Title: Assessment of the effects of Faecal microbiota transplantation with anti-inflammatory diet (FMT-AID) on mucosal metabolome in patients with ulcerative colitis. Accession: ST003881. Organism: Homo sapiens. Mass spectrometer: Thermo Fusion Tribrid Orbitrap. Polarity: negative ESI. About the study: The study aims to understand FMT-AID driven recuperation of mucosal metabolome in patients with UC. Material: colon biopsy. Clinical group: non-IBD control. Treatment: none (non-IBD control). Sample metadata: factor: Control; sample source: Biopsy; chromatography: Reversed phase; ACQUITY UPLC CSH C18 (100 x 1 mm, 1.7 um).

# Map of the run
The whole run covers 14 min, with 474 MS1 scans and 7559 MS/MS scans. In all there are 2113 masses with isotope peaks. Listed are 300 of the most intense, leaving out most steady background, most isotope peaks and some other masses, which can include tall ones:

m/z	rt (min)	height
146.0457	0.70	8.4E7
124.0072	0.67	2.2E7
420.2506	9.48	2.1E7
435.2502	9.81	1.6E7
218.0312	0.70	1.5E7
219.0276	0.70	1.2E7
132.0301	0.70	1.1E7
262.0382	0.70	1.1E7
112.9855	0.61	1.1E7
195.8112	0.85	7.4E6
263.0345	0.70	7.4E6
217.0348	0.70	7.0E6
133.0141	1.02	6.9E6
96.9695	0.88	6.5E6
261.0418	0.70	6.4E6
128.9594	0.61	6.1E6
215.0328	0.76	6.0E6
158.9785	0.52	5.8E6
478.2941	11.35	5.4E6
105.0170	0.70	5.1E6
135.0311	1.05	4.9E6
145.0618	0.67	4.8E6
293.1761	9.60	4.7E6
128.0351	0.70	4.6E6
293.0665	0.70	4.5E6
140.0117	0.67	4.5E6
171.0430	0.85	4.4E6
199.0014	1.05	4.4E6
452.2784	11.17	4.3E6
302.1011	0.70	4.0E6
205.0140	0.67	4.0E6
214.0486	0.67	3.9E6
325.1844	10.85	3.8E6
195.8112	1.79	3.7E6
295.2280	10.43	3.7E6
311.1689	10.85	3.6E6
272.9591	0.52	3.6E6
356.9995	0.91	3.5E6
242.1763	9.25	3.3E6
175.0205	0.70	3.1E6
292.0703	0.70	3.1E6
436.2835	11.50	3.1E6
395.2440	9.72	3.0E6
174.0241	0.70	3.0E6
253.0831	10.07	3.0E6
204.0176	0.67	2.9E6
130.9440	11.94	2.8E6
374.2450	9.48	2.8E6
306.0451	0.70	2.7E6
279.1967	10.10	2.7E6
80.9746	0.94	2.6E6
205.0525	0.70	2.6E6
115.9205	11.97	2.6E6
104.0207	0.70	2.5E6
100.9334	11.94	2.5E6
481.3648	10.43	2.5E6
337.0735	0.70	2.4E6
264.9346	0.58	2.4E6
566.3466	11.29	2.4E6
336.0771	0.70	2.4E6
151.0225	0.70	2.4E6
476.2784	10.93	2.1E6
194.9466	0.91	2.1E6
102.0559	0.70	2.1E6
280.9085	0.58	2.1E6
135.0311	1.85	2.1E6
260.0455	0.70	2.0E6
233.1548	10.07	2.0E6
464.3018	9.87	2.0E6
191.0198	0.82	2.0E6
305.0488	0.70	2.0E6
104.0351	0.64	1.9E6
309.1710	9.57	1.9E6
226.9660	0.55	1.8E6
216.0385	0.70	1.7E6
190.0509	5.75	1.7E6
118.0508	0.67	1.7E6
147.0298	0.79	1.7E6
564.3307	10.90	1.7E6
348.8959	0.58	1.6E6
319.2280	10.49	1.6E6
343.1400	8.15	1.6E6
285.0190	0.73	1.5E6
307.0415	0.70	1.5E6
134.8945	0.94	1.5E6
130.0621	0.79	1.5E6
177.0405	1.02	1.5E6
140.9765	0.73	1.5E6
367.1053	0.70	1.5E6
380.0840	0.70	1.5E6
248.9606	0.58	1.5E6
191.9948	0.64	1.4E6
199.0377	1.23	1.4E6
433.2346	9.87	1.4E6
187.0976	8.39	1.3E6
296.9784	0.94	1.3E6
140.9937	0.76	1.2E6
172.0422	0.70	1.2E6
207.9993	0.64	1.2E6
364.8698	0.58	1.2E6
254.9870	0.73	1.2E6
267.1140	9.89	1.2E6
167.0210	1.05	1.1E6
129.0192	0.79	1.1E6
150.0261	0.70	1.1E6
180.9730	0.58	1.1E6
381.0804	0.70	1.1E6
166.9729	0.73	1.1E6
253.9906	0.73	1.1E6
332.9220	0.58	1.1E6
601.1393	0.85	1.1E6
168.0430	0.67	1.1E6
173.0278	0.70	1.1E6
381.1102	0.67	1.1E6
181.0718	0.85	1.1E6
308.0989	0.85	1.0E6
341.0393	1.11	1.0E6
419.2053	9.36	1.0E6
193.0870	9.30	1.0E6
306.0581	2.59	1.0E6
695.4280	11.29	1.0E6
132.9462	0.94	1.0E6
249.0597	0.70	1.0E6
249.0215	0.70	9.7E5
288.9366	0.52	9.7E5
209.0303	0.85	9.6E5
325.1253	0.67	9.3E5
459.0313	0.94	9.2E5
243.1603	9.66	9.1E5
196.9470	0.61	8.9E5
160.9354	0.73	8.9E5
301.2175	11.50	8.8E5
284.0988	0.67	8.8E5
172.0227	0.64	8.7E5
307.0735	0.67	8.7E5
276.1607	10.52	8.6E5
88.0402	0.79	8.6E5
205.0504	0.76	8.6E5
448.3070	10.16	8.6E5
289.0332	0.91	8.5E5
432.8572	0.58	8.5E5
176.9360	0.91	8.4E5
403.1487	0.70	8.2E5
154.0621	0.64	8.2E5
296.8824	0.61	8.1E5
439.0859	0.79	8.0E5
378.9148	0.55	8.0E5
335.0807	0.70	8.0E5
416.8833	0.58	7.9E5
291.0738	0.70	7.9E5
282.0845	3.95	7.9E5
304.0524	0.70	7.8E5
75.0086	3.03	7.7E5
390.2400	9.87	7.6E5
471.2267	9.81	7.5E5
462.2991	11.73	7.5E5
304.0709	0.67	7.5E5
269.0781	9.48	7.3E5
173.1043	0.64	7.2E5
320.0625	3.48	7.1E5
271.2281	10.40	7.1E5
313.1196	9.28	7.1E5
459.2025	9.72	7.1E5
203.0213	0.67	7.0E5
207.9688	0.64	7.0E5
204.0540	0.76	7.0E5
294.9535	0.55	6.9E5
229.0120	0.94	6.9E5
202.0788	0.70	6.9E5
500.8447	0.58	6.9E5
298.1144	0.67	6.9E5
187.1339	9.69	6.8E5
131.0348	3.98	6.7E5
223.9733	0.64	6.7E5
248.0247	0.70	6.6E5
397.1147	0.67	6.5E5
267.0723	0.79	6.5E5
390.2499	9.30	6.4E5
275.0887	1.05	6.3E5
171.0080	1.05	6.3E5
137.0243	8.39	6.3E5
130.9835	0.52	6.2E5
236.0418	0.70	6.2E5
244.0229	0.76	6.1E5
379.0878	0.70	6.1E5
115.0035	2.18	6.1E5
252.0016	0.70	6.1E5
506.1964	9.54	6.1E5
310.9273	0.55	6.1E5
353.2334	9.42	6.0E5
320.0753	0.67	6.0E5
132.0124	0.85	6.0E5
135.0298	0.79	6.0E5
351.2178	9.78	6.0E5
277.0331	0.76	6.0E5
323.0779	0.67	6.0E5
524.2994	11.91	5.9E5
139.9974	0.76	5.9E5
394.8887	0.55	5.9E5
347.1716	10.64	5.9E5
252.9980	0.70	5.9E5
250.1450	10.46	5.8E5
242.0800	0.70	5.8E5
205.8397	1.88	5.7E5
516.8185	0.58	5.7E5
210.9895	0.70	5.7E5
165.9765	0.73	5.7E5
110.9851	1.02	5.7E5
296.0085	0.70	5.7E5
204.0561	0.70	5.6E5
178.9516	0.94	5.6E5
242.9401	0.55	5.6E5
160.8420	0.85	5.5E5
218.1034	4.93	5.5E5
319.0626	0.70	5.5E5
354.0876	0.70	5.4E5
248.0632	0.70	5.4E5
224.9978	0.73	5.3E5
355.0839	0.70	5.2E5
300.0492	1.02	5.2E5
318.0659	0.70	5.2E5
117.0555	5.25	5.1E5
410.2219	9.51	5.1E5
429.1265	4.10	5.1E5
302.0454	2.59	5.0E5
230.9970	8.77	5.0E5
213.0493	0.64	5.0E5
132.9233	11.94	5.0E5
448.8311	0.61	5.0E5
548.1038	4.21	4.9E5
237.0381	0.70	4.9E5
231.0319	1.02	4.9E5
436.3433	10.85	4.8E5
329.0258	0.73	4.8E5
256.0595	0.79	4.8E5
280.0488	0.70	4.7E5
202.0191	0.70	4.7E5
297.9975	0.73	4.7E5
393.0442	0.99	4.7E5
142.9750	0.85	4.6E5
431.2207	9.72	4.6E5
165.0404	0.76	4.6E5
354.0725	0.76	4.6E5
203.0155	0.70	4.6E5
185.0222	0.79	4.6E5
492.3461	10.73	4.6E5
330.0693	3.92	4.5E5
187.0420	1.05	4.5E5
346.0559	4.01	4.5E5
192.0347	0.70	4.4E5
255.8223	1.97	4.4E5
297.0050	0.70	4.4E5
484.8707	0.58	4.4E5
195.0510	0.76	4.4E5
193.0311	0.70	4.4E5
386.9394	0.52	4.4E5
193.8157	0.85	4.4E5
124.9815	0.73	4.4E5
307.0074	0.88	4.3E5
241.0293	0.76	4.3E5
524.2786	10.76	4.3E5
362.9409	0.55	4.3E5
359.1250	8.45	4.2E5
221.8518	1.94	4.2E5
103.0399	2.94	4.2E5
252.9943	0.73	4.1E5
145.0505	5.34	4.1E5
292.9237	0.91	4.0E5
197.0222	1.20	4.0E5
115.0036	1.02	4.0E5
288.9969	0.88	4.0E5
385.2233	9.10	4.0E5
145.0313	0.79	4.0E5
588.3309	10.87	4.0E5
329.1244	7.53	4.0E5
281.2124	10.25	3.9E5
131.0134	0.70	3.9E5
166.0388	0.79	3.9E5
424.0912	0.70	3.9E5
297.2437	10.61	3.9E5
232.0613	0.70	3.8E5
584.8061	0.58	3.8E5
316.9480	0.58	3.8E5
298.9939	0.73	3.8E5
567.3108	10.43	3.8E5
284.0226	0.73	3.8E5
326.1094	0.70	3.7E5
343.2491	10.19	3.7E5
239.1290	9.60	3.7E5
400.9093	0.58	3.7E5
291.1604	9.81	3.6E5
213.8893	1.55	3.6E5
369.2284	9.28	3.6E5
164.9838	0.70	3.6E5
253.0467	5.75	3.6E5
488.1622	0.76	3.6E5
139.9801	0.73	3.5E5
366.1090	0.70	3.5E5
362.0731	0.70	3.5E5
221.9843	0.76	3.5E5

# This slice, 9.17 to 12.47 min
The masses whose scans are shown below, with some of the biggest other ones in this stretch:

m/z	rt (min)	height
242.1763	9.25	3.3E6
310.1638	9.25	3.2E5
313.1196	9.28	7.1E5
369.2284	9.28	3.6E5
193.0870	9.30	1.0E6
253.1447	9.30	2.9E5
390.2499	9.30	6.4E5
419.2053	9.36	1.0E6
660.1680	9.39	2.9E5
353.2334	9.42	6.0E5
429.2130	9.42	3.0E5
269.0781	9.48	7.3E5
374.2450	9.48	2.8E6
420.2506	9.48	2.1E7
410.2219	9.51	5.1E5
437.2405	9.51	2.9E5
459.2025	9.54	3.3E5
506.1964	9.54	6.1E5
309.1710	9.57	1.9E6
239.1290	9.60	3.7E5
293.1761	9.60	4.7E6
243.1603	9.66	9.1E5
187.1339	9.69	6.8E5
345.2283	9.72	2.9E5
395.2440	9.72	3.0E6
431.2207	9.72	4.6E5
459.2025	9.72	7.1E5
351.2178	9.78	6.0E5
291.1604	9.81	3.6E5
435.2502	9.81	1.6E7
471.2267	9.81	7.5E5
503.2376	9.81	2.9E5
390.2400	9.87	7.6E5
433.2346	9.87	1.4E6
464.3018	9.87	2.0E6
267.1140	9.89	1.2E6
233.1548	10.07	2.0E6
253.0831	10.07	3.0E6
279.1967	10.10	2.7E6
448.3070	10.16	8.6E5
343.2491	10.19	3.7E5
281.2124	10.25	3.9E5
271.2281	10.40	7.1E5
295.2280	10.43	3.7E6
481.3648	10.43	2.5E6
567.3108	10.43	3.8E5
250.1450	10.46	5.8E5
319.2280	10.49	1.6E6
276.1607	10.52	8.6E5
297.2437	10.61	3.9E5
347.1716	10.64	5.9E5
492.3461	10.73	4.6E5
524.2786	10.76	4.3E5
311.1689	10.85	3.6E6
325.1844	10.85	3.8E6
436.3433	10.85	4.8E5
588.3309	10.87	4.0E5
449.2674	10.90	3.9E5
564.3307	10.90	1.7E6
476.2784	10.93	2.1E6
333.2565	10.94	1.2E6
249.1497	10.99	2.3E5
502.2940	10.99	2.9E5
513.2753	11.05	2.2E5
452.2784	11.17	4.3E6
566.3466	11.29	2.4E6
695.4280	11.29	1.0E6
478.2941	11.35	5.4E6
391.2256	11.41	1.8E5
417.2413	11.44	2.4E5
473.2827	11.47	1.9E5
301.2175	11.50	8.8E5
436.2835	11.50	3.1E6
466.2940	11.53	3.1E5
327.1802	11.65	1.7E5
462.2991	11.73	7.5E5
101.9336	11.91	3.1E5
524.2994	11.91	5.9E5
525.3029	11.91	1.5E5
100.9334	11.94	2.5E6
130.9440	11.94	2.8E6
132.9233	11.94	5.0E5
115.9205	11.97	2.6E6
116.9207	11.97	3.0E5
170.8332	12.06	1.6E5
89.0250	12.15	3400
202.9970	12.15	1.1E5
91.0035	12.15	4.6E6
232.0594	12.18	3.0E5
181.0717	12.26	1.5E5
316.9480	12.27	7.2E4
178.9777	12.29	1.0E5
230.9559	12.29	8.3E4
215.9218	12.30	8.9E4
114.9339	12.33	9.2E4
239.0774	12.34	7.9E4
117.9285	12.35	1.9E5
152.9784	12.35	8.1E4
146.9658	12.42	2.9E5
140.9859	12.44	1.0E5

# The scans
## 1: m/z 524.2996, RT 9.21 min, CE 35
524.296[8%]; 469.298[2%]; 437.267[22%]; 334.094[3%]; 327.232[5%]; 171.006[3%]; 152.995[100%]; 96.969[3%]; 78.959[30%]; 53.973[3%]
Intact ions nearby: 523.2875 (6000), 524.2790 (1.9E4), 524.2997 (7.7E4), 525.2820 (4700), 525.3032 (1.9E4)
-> Ion formula C24H47NO9P-; adduct and structure open. Class: Glycerophospholipids.
Annotated peaks: 78.959: O3P- | 152.995: C3H6O5P- | 327.232: C22H31O2- | 437.267: C21H42O7P- | 524.296: C24H47NO9P- (precursor)

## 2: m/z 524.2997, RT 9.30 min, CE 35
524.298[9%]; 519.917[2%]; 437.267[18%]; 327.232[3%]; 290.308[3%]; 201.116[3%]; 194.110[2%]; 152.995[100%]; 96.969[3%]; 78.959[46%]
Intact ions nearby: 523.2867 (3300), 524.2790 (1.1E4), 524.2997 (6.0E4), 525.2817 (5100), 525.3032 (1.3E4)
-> Ion formula C24H47NO9P-; adduct and structure open. Class: Glycerophospholipids.
Annotated peaks: 78.959: O3P- | 152.995: C3H6O5P- | 437.267: C21H42O7P- | 524.298: C24H47NO9P- (precursor)

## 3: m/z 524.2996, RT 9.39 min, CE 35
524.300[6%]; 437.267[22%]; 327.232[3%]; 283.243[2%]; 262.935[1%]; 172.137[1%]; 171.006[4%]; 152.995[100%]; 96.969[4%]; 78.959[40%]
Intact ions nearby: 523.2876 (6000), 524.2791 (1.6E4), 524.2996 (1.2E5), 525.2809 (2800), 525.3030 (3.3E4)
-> Ion formula C24H47NO9P-; adduct and structure open. Class: Glycerophospholipids.
Annotated peaks: 78.959: O3P- | 152.995: C3H6O5P- | 437.267: C21H42O7P- | 524.300: C24H47NO9P- (precursor)

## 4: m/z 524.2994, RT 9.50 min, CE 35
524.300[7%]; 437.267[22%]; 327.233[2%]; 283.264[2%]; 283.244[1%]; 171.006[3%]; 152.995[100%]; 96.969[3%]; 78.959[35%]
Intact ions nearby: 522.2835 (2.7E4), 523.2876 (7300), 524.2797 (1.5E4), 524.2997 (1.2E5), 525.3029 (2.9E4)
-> [M-H]- of LPS 18:0, C24H48NO9P; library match, given at the level the spectrum supports. The spectrum gives chain length, not branching or attachment site. Class: lysophosphatidylserine.
Annotated peaks: 78.959: O3P- | 152.995: C3H6O5P- | 171.006: C3H8O6P- | 283.264: C18H35O2- | 437.267: C21H42O7P- | 524.300: C24H47NO9P- (precursor)

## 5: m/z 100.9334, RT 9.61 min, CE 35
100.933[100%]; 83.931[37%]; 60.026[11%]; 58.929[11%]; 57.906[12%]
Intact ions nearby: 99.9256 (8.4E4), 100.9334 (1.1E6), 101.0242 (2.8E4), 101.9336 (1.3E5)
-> Likely inorganic or metal-containing ion.

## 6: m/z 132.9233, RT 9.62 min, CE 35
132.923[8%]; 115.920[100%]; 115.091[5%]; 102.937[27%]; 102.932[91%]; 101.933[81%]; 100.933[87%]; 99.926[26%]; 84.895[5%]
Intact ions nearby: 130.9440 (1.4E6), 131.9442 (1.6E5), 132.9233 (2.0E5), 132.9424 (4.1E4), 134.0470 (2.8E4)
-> Likely inorganic or metal-containing ion.

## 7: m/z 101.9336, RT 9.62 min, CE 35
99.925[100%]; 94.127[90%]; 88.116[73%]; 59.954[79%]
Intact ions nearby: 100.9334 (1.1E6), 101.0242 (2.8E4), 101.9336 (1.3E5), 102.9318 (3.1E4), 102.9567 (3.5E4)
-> Likely inorganic or metal-containing ion. This scan alone may not settle the call.

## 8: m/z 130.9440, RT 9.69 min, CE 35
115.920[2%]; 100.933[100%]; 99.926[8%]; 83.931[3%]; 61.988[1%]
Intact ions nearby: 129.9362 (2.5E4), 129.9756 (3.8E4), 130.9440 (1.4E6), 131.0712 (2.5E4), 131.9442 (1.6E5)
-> Likely inorganic or metal-containing ion.

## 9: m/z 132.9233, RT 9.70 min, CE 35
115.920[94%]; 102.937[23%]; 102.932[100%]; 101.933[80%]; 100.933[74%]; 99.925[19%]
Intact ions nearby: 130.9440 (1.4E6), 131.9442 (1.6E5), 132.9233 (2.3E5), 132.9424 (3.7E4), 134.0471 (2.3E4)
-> Likely inorganic or metal-containing ion.

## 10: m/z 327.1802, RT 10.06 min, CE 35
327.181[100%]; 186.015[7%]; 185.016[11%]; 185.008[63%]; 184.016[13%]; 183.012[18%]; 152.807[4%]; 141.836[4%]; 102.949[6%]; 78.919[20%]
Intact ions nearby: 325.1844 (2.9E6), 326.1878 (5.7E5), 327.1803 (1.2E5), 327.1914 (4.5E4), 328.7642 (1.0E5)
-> Ion formula C18H29O3S-; adduct and structure open. What was isolated is the M+2 isotope of that ion. The spectrum may be mixed.

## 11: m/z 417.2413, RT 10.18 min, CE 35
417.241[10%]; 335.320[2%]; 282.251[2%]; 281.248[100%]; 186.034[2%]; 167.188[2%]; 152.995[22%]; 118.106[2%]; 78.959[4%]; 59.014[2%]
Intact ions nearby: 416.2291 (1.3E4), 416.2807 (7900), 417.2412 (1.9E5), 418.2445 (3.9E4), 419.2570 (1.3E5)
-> [M-H]- of C21H39O6P; a weak lead is CPA(18:1(9Z)/0:0), CCCCCCCCC=CCCCCCCCC(=O)OCC1COP(=O)(O)O1 or something close to it. Class: Glycerophospholipids.
Annotated peaks: 78.959: O3P- | 152.995: C3H6O5P- | 281.248: C18H33O2- | 417.241: C21H38O6P- (precursor)

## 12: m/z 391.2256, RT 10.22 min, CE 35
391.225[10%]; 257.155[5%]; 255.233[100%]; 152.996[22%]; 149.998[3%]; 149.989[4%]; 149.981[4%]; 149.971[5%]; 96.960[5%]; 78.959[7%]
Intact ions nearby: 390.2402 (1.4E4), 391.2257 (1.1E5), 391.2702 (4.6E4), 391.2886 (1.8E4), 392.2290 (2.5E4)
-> [M-H]- of C19H37O6P; a weak lead is CPA(16:0/0:0), CCCCCCCCCCCCCCCC(=O)OCC1COP(=O)(O)O1 or something close to it. Class: Glycerophospholipids.
Annotated peaks: 78.959: O3P- | 152.996: C3H6O5P- | 255.233: C16H31O2- | 257.155: C17H21O2- | 391.225: C19H36O6P- (precursor)

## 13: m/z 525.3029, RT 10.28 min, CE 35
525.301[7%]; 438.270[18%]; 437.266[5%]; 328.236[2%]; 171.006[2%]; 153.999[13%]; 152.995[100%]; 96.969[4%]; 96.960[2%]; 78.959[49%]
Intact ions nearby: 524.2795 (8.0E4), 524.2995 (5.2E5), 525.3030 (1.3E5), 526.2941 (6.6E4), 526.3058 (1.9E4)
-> Ion formula C24H47NO9P-; adduct and structure open. Class: Glycerophospholipids. What was isolated is the M+1 isotope of that ion.

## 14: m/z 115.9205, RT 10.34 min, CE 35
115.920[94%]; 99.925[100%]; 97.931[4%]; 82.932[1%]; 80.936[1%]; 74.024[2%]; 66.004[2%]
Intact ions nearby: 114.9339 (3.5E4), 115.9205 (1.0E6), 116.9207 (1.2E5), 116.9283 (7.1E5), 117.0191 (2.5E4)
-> Likely inorganic or metal-containing ion. This scan alone may not settle the call.

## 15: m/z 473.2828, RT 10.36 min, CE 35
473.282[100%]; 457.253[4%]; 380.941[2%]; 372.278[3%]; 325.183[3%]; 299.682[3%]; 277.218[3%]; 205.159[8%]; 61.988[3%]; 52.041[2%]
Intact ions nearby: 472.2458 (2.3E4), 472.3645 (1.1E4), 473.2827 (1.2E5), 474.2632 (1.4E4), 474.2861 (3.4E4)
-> Ion formula probably C28H42O4P-. This spectrum alone may not be enough to confirm it.

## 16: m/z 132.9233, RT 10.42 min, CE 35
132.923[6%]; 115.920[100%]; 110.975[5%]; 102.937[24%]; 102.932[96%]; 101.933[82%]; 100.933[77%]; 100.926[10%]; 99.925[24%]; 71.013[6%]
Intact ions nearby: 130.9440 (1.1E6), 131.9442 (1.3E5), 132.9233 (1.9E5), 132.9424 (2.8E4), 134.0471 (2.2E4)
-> Likely inorganic or metal-containing ion.

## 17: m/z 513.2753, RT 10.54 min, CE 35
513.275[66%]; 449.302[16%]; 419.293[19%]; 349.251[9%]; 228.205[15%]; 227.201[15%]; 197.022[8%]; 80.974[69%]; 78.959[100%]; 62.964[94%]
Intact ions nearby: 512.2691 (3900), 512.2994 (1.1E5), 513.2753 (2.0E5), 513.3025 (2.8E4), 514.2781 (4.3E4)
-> Precursor ion composition C23H47O8P2-; no structure assigned.
Annotated peaks: 78.959: O3P- | 80.974: H2O3P- | 227.201: C14H27O2- | 349.251: C18H38O4P- | 419.293: C22H44O5P- | 513.275: C23H47O8P2- (precursor)

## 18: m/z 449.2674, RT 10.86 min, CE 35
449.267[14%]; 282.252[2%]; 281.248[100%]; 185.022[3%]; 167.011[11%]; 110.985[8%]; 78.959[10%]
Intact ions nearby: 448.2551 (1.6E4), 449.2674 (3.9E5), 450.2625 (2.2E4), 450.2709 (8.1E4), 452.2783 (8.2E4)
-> Ion formula C22H42O7P-; adduct and structure open.
Annotated peaks: 78.959: O3P- | 110.985: CH4O4P- | 167.011: C4H8O5P- | 281.248: C18H33O2- | 449.267: C22H42O7P- (precursor)

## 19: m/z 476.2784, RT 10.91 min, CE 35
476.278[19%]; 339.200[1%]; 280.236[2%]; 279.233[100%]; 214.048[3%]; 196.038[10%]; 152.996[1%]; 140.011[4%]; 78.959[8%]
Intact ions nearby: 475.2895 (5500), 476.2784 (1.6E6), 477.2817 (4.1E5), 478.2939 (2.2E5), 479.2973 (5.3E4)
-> Lipid: LPE 18:2 (C23H44NO7P, [M-H]-). The chain is known only by its carbons and double bonds.
Annotated peaks: 78.959: O3P- | 140.011: C2H7NO4P- | 196.038: C5H11NO5P- | 279.233: C18H31O2- | 476.278: C23H43NO7P- (precursor)

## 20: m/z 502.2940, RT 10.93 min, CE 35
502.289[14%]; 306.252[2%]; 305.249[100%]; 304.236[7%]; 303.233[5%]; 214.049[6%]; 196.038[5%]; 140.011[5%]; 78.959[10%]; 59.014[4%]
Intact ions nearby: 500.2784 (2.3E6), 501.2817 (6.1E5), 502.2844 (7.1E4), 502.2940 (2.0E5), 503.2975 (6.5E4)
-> lysophosphatidylethanolamine; LPE 20:3; C25H46NO7P; [M-H]-.
Annotated peaks: 78.959: O3P- | 140.011: C2H7NO4P- | 196.038: C5H11NO5P- | 214.049: C5H13NO6P- | 303.233: C20H31O2- | 305.249: C20H33O2- | 502.289: C25H45NO7P- (precursor)

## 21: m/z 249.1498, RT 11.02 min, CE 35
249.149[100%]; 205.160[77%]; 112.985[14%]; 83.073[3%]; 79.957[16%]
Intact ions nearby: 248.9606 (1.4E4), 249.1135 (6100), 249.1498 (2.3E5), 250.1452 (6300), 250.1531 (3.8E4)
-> Ion C15H21O3-, likely [M-H]- of C15H22O3; structure open.
Possible structures for C15H22O3 [M-H]- (probability): 3,5-Di-Tert-Butyl-4-Hydroxybenzoic Acid, CC(C)(C)c1cc(C(=O)O)cc(C(C)(C)C)c1O, p=0.24 | 3,5-ditert-butyl-2-hydroxybenzoic acid, CC(C)(C)c1cc(C(=O)O)c(O)c(C(C)(C)C)c1, p=0.06 | not listed, p=0.70
Annotated peaks: 205.160: C14H21O- | 249.149: C15H21O3- (precursor)

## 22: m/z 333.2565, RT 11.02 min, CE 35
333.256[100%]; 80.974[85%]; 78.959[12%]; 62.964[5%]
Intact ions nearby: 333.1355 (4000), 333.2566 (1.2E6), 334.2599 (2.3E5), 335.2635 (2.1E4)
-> Ion C18H38O3P-, likely [M-H]- of C18H39O3P; structure open.
Possible structures for C18H39O3P [M-H]- (probability): CCCCCCCCCCCCCCCCCCO[PH](=O)O, p=0.29 | octadecan-3-yl dihydrogen phosphite, CCCCCCCCCCCCCCCC(CC)OP(O)O, p=0.03 | CC(C)CCCCCCCCCCCCCCCOP(O)O (in silico), p=0.03 | not listed, p=0.65
Annotated peaks: 78.959: O3P- | 80.974: H2O3P- | 333.256: C18H38O3P- (precursor)

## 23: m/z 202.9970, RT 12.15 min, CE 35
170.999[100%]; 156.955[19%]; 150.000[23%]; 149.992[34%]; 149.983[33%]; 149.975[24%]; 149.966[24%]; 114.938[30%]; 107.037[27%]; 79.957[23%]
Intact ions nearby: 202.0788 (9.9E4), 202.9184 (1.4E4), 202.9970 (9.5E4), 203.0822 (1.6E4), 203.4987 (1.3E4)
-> Likely multiply charged ion. Another ion of the same compound would help confirm this.

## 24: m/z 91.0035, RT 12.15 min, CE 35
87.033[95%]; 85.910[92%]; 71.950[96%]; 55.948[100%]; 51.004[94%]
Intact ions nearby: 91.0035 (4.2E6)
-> Likely inorganic or metal-containing ion.

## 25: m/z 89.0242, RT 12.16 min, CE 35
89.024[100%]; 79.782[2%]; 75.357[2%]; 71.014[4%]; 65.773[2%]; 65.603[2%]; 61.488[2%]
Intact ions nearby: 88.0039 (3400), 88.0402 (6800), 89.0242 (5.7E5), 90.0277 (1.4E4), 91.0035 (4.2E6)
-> Ion formula C3H5O3-; adduct and structure open. This scan alone may not settle the call.

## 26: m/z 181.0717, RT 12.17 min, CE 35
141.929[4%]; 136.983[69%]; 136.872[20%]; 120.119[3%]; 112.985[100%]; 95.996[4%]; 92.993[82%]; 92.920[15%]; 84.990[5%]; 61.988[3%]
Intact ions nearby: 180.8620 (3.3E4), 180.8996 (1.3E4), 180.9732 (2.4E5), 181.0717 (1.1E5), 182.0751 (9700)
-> Ion formula probably C6H13O6-. Some main peaks are unassigned, so the spectrum may be mixed. The spectrum may be mixed.

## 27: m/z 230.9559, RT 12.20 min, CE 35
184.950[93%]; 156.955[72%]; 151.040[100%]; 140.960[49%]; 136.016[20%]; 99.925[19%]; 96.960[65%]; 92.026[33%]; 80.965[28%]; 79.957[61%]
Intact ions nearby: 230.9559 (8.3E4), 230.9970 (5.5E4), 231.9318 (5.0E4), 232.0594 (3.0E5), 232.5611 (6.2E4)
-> Likely inorganic or metal-containing ion. The spectrum may be mixed.

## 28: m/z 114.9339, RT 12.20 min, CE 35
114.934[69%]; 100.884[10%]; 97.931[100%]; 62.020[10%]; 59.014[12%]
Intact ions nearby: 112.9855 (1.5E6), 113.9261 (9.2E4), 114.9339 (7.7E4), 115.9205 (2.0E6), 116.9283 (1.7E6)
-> Likely inorganic or metal-containing ion.

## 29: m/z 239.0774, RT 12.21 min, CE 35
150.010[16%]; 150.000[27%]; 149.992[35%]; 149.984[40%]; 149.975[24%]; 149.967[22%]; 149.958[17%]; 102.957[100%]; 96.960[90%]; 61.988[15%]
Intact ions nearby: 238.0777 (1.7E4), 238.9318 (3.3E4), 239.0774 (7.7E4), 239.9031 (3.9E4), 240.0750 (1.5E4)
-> Ion formula probably C8H15O8-. Some main peaks are unassigned, so the spectrum may be mixed.

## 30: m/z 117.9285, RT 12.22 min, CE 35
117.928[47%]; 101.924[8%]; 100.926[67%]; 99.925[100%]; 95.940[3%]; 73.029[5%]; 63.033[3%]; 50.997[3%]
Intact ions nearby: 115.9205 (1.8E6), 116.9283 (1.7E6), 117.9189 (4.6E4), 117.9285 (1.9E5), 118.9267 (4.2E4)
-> Likely inorganic or metal-containing ion.

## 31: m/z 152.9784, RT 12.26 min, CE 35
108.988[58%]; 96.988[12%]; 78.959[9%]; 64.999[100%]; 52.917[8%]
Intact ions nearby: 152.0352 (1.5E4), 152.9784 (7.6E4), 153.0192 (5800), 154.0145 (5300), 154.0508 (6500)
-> Likely inorganic or metal-containing ion.

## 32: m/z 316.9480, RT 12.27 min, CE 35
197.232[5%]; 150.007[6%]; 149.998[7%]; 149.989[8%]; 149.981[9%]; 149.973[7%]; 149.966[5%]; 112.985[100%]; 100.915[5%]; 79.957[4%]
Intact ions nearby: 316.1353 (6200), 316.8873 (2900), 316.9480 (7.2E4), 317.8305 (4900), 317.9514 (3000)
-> Likely inorganic or metal-containing ion.

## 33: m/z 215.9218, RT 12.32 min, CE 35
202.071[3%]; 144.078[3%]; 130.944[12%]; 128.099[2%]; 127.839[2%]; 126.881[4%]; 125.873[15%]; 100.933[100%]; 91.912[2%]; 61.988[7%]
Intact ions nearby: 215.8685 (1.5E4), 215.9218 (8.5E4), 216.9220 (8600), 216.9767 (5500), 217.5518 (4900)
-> Likely inorganic or metal-containing ion.

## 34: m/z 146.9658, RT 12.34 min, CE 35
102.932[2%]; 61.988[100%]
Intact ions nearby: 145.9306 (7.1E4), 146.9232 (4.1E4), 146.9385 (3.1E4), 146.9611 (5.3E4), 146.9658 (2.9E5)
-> Likely inorganic or metal-containing ion. This scan alone may not settle the call.

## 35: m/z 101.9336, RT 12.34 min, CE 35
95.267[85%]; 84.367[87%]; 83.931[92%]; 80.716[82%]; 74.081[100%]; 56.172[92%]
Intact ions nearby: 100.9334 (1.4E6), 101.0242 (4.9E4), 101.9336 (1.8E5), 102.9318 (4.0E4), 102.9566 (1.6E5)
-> Likely inorganic or metal-containing ion. This scan alone may not settle the call.

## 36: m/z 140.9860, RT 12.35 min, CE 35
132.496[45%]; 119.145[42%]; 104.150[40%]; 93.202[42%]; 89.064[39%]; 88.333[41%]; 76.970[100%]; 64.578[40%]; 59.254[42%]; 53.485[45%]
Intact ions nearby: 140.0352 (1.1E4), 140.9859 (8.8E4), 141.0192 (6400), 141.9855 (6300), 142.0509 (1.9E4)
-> Likely inorganic or metal-containing ion. This scan alone may not settle the call.

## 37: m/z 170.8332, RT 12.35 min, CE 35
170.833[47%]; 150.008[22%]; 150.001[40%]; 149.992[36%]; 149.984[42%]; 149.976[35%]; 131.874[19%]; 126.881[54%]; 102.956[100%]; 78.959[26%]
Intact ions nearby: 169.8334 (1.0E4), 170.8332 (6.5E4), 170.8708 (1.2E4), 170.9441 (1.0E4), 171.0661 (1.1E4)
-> Likely inorganic or metal-containing ion.

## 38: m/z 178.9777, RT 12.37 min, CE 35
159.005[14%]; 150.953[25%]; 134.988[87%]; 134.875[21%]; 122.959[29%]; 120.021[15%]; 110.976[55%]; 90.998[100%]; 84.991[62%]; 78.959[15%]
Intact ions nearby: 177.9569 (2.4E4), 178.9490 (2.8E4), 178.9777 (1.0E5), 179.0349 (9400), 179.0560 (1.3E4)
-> Likely inorganic or metal-containing ion.

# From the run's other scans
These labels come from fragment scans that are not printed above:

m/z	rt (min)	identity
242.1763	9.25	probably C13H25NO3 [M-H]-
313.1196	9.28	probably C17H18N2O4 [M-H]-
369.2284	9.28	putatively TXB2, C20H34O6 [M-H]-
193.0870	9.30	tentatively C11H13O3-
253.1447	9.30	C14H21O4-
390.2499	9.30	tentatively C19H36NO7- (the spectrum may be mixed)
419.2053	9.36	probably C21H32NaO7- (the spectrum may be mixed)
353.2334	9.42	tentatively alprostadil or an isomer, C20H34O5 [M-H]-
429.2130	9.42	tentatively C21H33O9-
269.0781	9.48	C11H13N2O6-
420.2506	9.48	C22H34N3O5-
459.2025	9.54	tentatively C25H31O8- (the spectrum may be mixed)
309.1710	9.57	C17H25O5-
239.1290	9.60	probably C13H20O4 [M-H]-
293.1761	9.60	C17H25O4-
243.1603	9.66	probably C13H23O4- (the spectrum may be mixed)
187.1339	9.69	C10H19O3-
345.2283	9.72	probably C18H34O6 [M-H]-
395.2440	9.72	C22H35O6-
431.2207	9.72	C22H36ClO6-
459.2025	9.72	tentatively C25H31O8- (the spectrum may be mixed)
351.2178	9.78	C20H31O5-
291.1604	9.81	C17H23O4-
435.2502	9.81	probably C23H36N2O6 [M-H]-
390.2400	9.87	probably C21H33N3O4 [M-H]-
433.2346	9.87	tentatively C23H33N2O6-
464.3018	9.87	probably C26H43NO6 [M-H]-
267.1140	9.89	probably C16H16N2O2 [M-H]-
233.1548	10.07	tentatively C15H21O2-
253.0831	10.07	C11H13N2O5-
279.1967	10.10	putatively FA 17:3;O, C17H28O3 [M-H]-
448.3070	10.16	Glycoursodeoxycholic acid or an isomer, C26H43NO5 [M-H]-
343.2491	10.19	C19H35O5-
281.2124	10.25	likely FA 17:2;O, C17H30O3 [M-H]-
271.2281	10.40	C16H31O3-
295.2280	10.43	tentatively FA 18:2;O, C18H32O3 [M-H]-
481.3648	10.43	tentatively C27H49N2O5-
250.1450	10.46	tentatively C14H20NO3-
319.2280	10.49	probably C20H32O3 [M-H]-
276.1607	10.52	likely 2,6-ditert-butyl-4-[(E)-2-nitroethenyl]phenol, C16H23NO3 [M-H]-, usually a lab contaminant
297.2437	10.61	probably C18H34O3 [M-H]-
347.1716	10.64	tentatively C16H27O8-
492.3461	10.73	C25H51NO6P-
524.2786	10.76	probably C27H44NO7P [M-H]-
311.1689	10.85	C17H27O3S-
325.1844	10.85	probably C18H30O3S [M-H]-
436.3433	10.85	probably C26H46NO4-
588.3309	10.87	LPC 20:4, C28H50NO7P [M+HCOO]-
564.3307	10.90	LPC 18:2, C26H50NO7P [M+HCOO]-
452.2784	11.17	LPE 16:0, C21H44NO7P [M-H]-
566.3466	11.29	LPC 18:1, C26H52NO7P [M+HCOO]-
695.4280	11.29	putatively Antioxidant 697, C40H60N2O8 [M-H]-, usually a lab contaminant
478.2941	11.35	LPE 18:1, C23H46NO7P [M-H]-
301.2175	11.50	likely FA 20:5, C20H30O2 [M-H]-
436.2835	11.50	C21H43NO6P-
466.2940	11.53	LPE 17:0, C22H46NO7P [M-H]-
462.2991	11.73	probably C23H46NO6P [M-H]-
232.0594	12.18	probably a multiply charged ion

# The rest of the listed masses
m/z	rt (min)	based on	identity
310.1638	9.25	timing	probably [M-H+HCOONa]- of the molecule that gives 242.1763 (C13H25NO3)
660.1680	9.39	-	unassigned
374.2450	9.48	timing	probably [M-H]- of the molecule that gives 420.2506 (C21H33N3O3)
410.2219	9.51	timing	probably [M+Cl]- of the molecule that gives 420.2506 (C21H33N3O3)
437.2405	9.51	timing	probably [M+NO3]- of the molecule that gives 420.2506 (C21H33N3O3)
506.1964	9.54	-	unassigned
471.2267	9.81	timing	probably [M+Cl]- of the molecule that gives 435.2502 (C23H36N2O6)
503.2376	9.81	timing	probably [M-H+HCOONa]- of the molecule that gives 435.2502 (C23H36N2O6)
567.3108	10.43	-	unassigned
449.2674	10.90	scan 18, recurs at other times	C22H42O7P- (perhaps background, or a peak's tail)
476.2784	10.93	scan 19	LPE 18:2, C23H44NO7P [M-H]-
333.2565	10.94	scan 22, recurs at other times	probably C18H39O3P [M-H]- (perhaps background, or a peak's tail)
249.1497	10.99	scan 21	probably C15H22O3 [M-H]-
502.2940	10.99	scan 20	LPE 20:3, C25H46NO7P [M-H]-
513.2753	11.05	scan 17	C23H47O8P2-
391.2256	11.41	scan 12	tentatively CPA(16:0/0:0) or an isomer, C19H37O6P [M-H]-
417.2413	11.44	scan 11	tentatively CPA(18:1(9Z)/0:0) or an isomer, C21H39O6P [M-H]-
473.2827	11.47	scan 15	tentatively C28H42O4P-
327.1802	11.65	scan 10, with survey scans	probably an isotope peak of 325.1844
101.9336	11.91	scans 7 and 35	probably an inorganic or metal-containing ion
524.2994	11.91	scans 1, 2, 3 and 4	putatively LPS 18:0, C24H48NO9P [M-H]-
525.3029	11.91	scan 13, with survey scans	probably an isotope peak of 524.2994
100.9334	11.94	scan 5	probably an inorganic or metal-containing ion
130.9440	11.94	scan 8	probably an inorganic or metal-containing ion
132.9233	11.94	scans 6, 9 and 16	probably an inorganic or metal-containing ion
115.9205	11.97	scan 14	probably an inorganic or metal-containing ion
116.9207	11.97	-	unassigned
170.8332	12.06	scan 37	probably an inorganic or metal-containing ion
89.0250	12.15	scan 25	probably C3H5O3-
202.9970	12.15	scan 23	probably a multiply charged ion
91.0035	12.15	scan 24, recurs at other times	probably an inorganic or metal-containing ion (perhaps background, or a peak's tail)
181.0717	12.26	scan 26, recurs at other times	tentatively C6H13O6- (the spectrum may be mixed) (perhaps background, or a peak's tail)
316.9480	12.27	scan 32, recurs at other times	probably an inorganic or metal-containing ion (perhaps background, or a peak's tail)
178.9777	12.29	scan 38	probably an inorganic or metal-containing ion
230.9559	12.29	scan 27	probably an inorganic or metal-containing ion
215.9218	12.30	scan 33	probably an inorganic or metal-containing ion
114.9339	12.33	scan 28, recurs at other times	probably an inorganic or metal-containing ion (perhaps background, or a peak's tail)
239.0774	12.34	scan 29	tentatively C8H15O8- (the spectrum may be mixed)
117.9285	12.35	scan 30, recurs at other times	probably an inorganic or metal-containing ion (perhaps background, or a peak's tail)
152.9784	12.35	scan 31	probably an inorganic or metal-containing ion
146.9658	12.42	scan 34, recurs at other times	probably an inorganic or metal-containing ion (perhaps background, or a peak's tail)
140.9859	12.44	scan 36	probably an inorganic or metal-containing ion

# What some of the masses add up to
- At 9.25 min, 2 masses probably come from one molecule, C13H25NO3: 242.1763 [M-H]- and 310.1638 [M-H+HCOONa]-.
- At 9.48 min, 4 masses probably come from one molecule, C21H33N3O3: 420.2506 [M+HCOO]-, 374.2450 [M-H]-, 410.2219 [M+Cl]- and 437.2405 [M+NO3]-.
- At 9.81 min, 3 masses probably come from one molecule, C23H36N2O6: 435.2502 [M-H]-, 471.2267 [M+Cl]- and 503.2376 [M-H+HCOONa]-.